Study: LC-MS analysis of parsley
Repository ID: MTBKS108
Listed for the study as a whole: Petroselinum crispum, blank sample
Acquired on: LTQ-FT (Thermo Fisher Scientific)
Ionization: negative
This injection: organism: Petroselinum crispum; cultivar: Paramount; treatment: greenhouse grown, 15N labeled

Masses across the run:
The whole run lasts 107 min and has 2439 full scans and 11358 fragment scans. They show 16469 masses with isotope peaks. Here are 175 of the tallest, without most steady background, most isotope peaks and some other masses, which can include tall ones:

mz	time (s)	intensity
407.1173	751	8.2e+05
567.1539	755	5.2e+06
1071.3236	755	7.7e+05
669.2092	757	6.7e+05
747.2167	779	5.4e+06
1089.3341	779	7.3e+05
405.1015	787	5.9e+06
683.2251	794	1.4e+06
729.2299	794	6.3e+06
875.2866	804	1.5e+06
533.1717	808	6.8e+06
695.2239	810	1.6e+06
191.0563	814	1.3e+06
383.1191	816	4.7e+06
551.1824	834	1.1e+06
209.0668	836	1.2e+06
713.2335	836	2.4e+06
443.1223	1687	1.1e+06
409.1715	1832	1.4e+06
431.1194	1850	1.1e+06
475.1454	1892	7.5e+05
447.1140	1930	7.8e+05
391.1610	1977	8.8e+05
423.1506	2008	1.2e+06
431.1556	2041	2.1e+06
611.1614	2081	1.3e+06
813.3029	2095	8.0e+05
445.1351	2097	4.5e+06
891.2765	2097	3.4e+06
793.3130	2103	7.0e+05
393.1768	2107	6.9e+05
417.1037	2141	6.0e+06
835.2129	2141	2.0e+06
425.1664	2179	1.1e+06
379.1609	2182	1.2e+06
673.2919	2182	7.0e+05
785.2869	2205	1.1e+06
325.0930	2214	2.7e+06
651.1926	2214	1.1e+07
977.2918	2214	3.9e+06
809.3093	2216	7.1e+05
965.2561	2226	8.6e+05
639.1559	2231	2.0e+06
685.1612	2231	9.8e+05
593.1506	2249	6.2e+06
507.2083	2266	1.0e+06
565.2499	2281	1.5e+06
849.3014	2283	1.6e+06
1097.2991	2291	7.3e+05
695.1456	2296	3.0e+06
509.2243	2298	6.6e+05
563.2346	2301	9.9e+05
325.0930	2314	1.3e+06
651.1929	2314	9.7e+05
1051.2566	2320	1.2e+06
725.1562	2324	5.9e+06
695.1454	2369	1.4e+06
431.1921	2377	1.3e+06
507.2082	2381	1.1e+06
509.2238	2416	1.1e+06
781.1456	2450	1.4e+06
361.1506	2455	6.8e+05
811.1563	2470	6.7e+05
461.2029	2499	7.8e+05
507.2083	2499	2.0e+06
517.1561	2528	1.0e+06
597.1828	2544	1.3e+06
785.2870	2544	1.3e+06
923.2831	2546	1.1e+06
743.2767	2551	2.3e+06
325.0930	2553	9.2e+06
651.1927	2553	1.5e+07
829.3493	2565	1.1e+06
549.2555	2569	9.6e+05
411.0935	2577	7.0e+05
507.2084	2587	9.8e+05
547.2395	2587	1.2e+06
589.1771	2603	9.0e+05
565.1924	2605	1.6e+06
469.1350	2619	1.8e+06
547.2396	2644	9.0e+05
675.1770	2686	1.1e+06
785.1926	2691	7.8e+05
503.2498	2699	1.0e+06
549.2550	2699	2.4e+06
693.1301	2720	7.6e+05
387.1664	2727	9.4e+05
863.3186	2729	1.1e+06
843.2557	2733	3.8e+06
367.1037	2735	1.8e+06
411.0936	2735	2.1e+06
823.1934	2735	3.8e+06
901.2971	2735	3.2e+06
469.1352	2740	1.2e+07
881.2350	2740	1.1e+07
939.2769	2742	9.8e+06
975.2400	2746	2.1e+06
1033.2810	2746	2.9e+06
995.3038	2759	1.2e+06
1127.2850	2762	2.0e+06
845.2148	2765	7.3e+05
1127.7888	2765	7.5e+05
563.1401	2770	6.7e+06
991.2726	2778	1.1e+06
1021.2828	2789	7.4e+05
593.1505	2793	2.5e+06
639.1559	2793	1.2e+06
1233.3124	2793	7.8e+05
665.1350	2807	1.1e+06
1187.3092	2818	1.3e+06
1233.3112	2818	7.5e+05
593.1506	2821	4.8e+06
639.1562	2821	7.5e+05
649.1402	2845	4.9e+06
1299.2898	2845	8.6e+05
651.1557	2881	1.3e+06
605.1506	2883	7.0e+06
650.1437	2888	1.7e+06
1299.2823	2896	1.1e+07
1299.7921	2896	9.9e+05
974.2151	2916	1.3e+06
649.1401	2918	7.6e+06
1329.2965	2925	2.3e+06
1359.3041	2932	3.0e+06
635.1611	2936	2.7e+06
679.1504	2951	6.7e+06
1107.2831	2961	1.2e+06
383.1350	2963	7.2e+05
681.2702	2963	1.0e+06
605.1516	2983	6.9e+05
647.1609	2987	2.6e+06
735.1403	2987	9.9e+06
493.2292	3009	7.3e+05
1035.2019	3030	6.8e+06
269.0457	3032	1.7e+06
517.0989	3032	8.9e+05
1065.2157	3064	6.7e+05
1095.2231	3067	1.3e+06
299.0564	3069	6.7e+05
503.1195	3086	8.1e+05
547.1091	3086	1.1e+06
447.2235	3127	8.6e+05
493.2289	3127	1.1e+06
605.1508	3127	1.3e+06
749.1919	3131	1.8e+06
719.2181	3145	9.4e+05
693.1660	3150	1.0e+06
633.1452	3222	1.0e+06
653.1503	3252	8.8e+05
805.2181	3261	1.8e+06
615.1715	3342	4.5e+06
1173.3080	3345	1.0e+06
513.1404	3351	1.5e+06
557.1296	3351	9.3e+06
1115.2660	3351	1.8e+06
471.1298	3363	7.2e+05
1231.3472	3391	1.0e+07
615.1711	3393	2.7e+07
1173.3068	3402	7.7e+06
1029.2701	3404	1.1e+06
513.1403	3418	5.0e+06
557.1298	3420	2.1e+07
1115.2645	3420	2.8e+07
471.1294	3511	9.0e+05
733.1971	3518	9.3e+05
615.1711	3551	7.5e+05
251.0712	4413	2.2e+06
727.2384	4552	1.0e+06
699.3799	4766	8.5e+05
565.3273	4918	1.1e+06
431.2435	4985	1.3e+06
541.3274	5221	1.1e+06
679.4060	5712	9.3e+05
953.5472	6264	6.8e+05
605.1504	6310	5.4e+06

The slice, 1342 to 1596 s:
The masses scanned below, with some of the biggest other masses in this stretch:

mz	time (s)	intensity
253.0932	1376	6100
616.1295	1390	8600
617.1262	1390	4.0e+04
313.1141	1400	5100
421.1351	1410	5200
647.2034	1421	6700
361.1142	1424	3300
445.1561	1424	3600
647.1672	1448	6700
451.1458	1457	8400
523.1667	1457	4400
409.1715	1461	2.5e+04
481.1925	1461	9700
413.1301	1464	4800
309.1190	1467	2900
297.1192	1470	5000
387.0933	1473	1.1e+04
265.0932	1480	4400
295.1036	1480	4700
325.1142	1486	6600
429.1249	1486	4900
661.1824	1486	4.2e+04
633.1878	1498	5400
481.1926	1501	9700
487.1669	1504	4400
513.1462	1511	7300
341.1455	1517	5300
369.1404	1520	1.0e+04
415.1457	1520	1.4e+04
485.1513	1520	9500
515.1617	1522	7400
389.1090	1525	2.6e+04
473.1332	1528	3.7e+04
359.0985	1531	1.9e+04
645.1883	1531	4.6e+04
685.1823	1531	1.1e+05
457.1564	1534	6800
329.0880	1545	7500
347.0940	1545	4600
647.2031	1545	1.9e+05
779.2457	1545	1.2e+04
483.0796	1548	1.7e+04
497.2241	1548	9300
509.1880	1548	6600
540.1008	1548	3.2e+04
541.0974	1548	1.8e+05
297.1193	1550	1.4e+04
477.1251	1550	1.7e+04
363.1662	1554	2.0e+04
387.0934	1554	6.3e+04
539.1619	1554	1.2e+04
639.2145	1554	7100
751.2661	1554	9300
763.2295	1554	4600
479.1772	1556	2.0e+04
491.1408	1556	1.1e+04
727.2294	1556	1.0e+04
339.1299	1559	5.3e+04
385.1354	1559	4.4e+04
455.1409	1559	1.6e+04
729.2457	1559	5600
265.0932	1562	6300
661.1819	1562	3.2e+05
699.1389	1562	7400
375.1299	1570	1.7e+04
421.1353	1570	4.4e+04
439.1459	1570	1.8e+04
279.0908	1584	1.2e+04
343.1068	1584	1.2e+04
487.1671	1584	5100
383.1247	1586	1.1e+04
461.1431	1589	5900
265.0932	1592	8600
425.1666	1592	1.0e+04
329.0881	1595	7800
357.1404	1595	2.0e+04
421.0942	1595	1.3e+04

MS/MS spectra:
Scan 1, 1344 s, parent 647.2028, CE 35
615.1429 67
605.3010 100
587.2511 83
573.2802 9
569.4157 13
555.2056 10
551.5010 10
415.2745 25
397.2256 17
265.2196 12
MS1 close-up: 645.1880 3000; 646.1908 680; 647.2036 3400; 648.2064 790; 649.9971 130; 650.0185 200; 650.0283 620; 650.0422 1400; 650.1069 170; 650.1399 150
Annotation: Ion formula probably C24H39O20-. This scan alone may not settle the call. Some main peaks are unassigned, so the spectrum may be mixed.

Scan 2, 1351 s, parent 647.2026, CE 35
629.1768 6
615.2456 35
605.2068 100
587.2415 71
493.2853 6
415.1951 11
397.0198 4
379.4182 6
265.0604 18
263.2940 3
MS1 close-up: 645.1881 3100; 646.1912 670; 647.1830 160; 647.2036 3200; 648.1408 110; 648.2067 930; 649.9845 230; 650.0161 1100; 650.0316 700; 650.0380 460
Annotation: Ion formula probably C24H39O20-. This scan alone may not settle the call. Some main peaks are unassigned, so the spectrum may be mixed.

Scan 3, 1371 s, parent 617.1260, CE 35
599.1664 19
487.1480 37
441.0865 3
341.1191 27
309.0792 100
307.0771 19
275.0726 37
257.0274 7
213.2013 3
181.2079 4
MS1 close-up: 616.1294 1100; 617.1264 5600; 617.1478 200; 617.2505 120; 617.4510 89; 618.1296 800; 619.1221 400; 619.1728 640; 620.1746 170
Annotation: Formula candidates: C27H25N2O15- 0.09.

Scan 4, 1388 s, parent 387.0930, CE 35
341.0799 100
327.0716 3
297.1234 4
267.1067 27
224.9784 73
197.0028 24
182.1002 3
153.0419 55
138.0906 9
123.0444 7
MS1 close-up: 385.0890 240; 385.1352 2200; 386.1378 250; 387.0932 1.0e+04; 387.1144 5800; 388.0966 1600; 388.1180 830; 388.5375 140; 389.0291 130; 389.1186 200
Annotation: Ion formula probably C16H19O11-. This scan alone may not settle the call. Some main peaks are unassigned, so the spectrum may be mixed.

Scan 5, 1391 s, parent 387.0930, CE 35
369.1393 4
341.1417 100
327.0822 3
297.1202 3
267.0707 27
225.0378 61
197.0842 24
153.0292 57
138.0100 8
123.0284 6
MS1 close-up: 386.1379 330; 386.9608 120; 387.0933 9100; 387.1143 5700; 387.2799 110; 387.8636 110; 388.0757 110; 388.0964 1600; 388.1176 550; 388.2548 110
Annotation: Ion formula probably C16H19O11-. This scan alone may not settle the call. Some main peaks are unassigned, so the spectrum may be mixed.

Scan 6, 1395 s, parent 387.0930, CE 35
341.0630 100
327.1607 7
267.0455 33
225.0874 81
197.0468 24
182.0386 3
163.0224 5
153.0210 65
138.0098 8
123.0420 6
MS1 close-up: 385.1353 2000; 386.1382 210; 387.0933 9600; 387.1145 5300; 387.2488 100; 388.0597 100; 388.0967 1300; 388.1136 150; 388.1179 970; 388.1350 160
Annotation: Ion formula probably C16H19O11-. This scan alone may not settle the call. Some main peaks are unassigned, so the spectrum may be mixed.

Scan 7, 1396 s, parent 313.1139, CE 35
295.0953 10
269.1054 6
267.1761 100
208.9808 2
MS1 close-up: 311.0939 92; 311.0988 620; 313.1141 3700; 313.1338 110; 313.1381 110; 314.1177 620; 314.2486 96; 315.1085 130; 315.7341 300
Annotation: Ion formula probably C11H21O10-. This ion alone may not settle the call. Some main peaks are unassigned, so the spectrum may be mixed.

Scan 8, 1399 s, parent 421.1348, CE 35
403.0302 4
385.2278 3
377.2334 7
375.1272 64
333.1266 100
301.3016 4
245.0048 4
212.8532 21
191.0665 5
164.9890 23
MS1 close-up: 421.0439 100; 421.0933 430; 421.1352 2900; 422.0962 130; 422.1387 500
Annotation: Ion formula probably C17H25O12-. This scan alone may not settle the call. Some main peaks are unassigned, so the spectrum may be mixed.

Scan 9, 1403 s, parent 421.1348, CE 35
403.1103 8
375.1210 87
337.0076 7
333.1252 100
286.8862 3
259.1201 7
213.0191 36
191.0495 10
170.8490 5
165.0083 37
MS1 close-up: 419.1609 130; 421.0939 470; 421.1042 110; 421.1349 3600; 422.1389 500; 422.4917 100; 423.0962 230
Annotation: Ion formula probably C17H25O12-. This scan alone may not settle the call. Some main peaks are unassigned, so the spectrum may be mixed.

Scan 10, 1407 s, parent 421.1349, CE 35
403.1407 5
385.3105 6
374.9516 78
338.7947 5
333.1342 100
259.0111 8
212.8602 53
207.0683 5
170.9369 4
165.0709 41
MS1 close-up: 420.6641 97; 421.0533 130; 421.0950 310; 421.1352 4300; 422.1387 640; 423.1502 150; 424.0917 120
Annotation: Ion formula probably C17H25O12-. This scan alone may not settle the call. Some main peaks are unassigned, so the spectrum may be mixed.

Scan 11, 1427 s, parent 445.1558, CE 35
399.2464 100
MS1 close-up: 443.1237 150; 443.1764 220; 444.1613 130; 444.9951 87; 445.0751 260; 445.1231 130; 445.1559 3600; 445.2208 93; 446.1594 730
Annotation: Ion formula probably C16H29O14-. This scan alone may not settle the call. Some main peaks are unassigned, so the spectrum may be mixed.

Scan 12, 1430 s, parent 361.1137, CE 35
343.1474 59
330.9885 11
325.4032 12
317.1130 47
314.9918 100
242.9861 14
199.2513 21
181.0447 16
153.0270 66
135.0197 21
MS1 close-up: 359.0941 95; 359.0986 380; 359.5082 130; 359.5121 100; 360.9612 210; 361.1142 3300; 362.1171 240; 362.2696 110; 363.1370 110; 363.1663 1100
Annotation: Ion formula probably C15H21O10-. This ion alone may not settle the call. Some main peaks are unassigned, so the spectrum may be mixed.

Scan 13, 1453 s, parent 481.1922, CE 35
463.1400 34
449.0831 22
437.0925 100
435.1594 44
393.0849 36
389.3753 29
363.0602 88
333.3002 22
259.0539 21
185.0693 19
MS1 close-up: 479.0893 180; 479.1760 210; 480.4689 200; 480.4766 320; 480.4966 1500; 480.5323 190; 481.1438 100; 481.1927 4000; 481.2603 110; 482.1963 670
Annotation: Ion formula probably C20H33O13-. This scan alone may not settle the call. Some main peaks are unassigned, so the spectrum may be mixed.

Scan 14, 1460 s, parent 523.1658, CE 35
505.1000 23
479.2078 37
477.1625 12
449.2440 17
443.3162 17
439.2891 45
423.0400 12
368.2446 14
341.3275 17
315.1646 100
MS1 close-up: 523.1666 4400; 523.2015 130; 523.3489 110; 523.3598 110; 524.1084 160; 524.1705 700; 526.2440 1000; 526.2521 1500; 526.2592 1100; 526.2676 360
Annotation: Ion formula probably C19H30F3O13-. This ion alone may not settle the call. Some main peaks are unassigned, so the spectrum may be mixed.

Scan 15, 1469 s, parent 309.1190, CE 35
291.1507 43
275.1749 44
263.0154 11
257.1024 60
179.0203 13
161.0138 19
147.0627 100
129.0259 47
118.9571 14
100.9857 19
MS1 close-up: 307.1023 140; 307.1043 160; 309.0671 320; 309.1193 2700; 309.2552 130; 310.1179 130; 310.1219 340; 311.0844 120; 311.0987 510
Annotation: Ion formula probably C12H21O9-. Some main peaks are unassigned, so the spectrum may be mixed.

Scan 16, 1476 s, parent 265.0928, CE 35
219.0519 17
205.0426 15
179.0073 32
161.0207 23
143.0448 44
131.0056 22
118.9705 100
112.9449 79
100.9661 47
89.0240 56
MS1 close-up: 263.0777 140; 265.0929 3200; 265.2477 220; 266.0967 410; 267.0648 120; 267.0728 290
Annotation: Ion formula probably C10H17O8-. This scan alone may not settle the call. Some main peaks are unassigned, so the spectrum may be mixed.

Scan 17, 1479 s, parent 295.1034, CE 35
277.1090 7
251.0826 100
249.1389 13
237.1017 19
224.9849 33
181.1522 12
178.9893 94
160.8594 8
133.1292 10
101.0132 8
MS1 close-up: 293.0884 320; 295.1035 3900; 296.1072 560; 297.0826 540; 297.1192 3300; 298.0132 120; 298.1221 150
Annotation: Ion formula probably C11H19O9-. This ion alone may not settle the call. Some main peaks are unassigned, so the spectrum may be mixed.

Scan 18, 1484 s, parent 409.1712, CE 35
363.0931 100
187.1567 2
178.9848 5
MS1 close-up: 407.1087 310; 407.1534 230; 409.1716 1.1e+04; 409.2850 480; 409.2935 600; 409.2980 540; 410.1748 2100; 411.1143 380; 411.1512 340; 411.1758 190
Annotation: Ion formula probably C17H29O11-. This scan alone may not settle the call. Some main peaks are unassigned, so the spectrum may be mixed.

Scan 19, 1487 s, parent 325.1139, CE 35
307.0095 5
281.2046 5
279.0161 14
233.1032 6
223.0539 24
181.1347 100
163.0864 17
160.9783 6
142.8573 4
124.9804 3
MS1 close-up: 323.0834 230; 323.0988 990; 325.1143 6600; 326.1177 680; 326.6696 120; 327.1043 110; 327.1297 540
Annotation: Ion formula probably C12H21O10-. This scan alone may not settle the call. Some main peaks are unassigned, so the spectrum may be mixed.

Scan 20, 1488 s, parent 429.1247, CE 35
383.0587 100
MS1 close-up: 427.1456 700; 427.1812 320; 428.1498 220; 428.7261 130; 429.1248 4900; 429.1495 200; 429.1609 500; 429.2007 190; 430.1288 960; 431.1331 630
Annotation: Formula candidates: C23H20F3N2OS- 0.67.

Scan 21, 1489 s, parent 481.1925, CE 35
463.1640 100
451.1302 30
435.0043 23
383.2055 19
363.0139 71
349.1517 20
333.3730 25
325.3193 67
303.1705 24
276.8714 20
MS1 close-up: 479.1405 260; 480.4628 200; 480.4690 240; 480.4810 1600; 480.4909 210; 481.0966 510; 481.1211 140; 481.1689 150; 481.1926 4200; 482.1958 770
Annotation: Ion formula probably C20H33O13-. Some main peaks are unassigned, so the spectrum may be mixed.

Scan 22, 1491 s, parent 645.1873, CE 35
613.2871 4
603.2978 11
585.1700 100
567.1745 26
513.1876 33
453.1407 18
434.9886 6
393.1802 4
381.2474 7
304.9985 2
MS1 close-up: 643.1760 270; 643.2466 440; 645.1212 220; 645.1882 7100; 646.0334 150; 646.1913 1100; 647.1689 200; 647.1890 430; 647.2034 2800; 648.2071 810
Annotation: Level 4: C32H33F3N2O7S | [M-H]-.
Peak assignments: 567.1745 = C30H26F3N2O6-; 585.1700 = C30H28F3N2O5S-

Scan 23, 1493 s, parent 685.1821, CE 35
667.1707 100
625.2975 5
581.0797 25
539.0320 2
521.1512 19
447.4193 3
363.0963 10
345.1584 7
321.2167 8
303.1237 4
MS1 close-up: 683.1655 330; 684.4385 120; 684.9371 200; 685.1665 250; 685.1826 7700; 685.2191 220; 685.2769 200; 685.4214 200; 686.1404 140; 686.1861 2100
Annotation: Formula C27H33F2N6O11P ([M-H]-), rings plus double bonds: 14. No structure assigned.
Peak assignments: 581.0797 = C24H20F2N2O11P-; 667.1707 = C27H30F2N6O10P-

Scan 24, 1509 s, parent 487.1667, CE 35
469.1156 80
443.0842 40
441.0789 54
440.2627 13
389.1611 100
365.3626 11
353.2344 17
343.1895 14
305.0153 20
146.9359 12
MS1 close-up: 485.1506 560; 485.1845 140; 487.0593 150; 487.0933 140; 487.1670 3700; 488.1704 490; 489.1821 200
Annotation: Ion formula probably C18H31O15-. This scan alone may not settle the call. Some main peaks are unassigned, so the spectrum may be mixed.

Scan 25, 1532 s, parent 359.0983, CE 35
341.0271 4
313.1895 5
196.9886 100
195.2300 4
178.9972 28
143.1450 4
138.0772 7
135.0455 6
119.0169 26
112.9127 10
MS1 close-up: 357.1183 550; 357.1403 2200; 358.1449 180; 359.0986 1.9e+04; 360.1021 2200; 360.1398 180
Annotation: Formula candidates: C9H20N4O9P- 0.12.

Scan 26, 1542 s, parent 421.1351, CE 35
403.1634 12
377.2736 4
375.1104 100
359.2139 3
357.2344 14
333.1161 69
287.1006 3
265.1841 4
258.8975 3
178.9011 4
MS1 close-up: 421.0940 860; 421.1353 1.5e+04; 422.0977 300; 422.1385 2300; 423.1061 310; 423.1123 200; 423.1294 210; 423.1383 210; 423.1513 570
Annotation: Ion formula probably C17H25O12-. This scan alone may not settle the call. Some main peaks are unassigned, so the spectrum may be mixed.

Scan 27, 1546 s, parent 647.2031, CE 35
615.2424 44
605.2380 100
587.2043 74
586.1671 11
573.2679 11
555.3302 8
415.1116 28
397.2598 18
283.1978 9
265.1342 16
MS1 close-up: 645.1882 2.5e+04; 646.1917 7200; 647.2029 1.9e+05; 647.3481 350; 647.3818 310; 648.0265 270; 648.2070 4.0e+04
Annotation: Ion formula probably C24H39O20-. This scan alone may not settle the call. Some main peaks are unassigned, so the spectrum may be mixed.

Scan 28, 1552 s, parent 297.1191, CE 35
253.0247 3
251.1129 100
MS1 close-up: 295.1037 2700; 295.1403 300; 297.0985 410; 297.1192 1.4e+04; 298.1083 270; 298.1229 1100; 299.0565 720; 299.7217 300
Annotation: Ion formula probably C11H21O9-. Confidence 0.85.
Peak assignments: 251.1129 = C10H19O7-

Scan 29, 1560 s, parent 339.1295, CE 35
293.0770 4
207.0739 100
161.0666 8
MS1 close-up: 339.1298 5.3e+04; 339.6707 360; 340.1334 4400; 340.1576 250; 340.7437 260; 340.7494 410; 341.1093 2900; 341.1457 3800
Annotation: Ion formula probably C13H23O10-. This ion alone may not settle the call.

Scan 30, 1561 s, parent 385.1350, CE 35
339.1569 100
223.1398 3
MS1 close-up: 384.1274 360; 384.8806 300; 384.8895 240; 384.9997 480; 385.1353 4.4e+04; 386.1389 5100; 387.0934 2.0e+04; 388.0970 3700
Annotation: Ion formula probably C14H25O12-. This scan alone may not settle the call. Some main peaks are unassigned, so the spectrum may be mixed.

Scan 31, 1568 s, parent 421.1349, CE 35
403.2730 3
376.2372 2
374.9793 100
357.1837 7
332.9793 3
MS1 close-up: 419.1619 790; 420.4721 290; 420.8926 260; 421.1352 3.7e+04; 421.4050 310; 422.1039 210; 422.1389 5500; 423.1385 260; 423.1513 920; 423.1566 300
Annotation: Composition C17H25O12-; not identified further. This scan alone may not settle the call. Some main peaks are unassigned, so the spectrum may be mixed.

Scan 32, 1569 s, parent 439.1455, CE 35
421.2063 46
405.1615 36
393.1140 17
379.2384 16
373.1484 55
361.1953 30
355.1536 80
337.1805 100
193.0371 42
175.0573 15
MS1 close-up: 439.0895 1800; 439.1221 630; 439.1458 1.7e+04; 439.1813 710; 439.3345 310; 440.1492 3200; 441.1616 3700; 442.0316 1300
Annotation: Ion formula probably C17H27O13-. This scan alone may not settle the call. Some main peaks are unassigned, so the spectrum may be mixed.

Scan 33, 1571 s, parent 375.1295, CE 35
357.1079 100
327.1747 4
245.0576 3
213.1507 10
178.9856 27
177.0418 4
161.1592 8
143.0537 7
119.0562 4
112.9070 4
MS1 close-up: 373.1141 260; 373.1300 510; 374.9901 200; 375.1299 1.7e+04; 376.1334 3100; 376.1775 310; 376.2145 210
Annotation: Composition C16H23O10-; not identified further. This ion alone may not settle the call. Some main peaks are unassigned, so the spectrum may be mixed.

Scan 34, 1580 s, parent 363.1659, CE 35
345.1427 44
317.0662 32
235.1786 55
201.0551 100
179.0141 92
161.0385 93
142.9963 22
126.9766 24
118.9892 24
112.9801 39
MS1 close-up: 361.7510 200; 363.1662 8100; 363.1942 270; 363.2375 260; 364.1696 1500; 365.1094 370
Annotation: Ion formula probably C16H27O9-. This ion alone may not settle the call. Some main peaks are unassigned, so the spectrum may be mixed.

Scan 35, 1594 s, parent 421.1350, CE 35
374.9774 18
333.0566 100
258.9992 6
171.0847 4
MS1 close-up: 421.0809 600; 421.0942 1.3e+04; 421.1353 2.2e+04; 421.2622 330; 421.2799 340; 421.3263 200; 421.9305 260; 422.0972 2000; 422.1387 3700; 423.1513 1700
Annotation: Ion formula probably C17H25O12-. This ion alone may not settle the call. Some main peaks are unassigned, so the spectrum may be mixed.

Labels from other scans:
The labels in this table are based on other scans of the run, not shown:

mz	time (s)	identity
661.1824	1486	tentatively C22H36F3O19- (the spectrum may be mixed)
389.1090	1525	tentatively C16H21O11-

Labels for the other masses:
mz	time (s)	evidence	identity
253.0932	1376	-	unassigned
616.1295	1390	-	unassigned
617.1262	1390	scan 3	unassigned
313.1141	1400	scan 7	tentatively C11H21O10- (the spectrum may be mixed)
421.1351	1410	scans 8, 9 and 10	tentatively C17H25O12- (the spectrum may be mixed)
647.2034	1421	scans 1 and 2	tentatively C24H39O20- (the spectrum may be mixed)
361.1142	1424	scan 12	tentatively C15H21O10- (the spectrum may be mixed)
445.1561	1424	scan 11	tentatively C16H29O14- (the spectrum may be mixed)
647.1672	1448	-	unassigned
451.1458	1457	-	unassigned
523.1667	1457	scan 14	tentatively C19H30F3O13- (the spectrum may be mixed)
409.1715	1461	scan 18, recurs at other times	tentatively C17H29O11- (the spectrum may be mixed) (perhaps background, or a peak's tail)
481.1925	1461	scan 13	tentatively C20H33O13- (the spectrum may be mixed)
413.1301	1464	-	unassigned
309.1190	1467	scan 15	tentatively C12H21O9- (the spectrum may be mixed)
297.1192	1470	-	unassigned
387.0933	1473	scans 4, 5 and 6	tentatively C16H19O11- (the spectrum may be mixed)
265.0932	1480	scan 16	tentatively C10H17O8- (the spectrum may be mixed)
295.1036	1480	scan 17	tentatively C11H19O9- (the spectrum may be mixed)
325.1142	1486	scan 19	tentatively C12H21O10- (the spectrum may be mixed)
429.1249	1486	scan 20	unassigned
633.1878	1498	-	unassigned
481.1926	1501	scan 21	tentatively C20H33O13- (the spectrum may be mixed)
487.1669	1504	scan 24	tentatively C18H31O15- (the spectrum may be mixed)
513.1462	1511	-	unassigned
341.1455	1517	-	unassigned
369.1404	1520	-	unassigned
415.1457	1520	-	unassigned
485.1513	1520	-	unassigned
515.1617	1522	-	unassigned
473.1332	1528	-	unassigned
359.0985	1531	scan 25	unassigned
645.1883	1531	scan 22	probably C32H33F3N2O7S [M-H]-
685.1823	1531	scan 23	probably C27H33F2N6O11P [M-H]-
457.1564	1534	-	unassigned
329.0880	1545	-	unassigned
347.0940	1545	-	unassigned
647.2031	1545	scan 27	tentatively C24H39O20- (the spectrum may be mixed)
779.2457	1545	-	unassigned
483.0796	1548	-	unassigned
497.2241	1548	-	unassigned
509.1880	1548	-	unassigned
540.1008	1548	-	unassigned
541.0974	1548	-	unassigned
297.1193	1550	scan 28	tentatively C11H21O9-
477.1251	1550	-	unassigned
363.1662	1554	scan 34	tentatively C16H27O9- (the spectrum may be mixed)
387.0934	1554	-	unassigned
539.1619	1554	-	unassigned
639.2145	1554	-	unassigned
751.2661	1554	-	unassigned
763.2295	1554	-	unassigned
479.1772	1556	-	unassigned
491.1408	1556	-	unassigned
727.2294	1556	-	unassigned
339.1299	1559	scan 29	tentatively C13H23O10-
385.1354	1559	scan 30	tentatively C14H25O12- (the spectrum may be mixed)
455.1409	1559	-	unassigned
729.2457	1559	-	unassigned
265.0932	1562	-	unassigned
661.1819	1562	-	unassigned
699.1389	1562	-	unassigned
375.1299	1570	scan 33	probably C16H23O10- (the spectrum may be mixed)
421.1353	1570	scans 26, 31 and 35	tentatively C17H25O12- (the spectrum may be mixed)
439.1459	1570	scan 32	tentatively C17H27O13- (the spectrum may be mixed)
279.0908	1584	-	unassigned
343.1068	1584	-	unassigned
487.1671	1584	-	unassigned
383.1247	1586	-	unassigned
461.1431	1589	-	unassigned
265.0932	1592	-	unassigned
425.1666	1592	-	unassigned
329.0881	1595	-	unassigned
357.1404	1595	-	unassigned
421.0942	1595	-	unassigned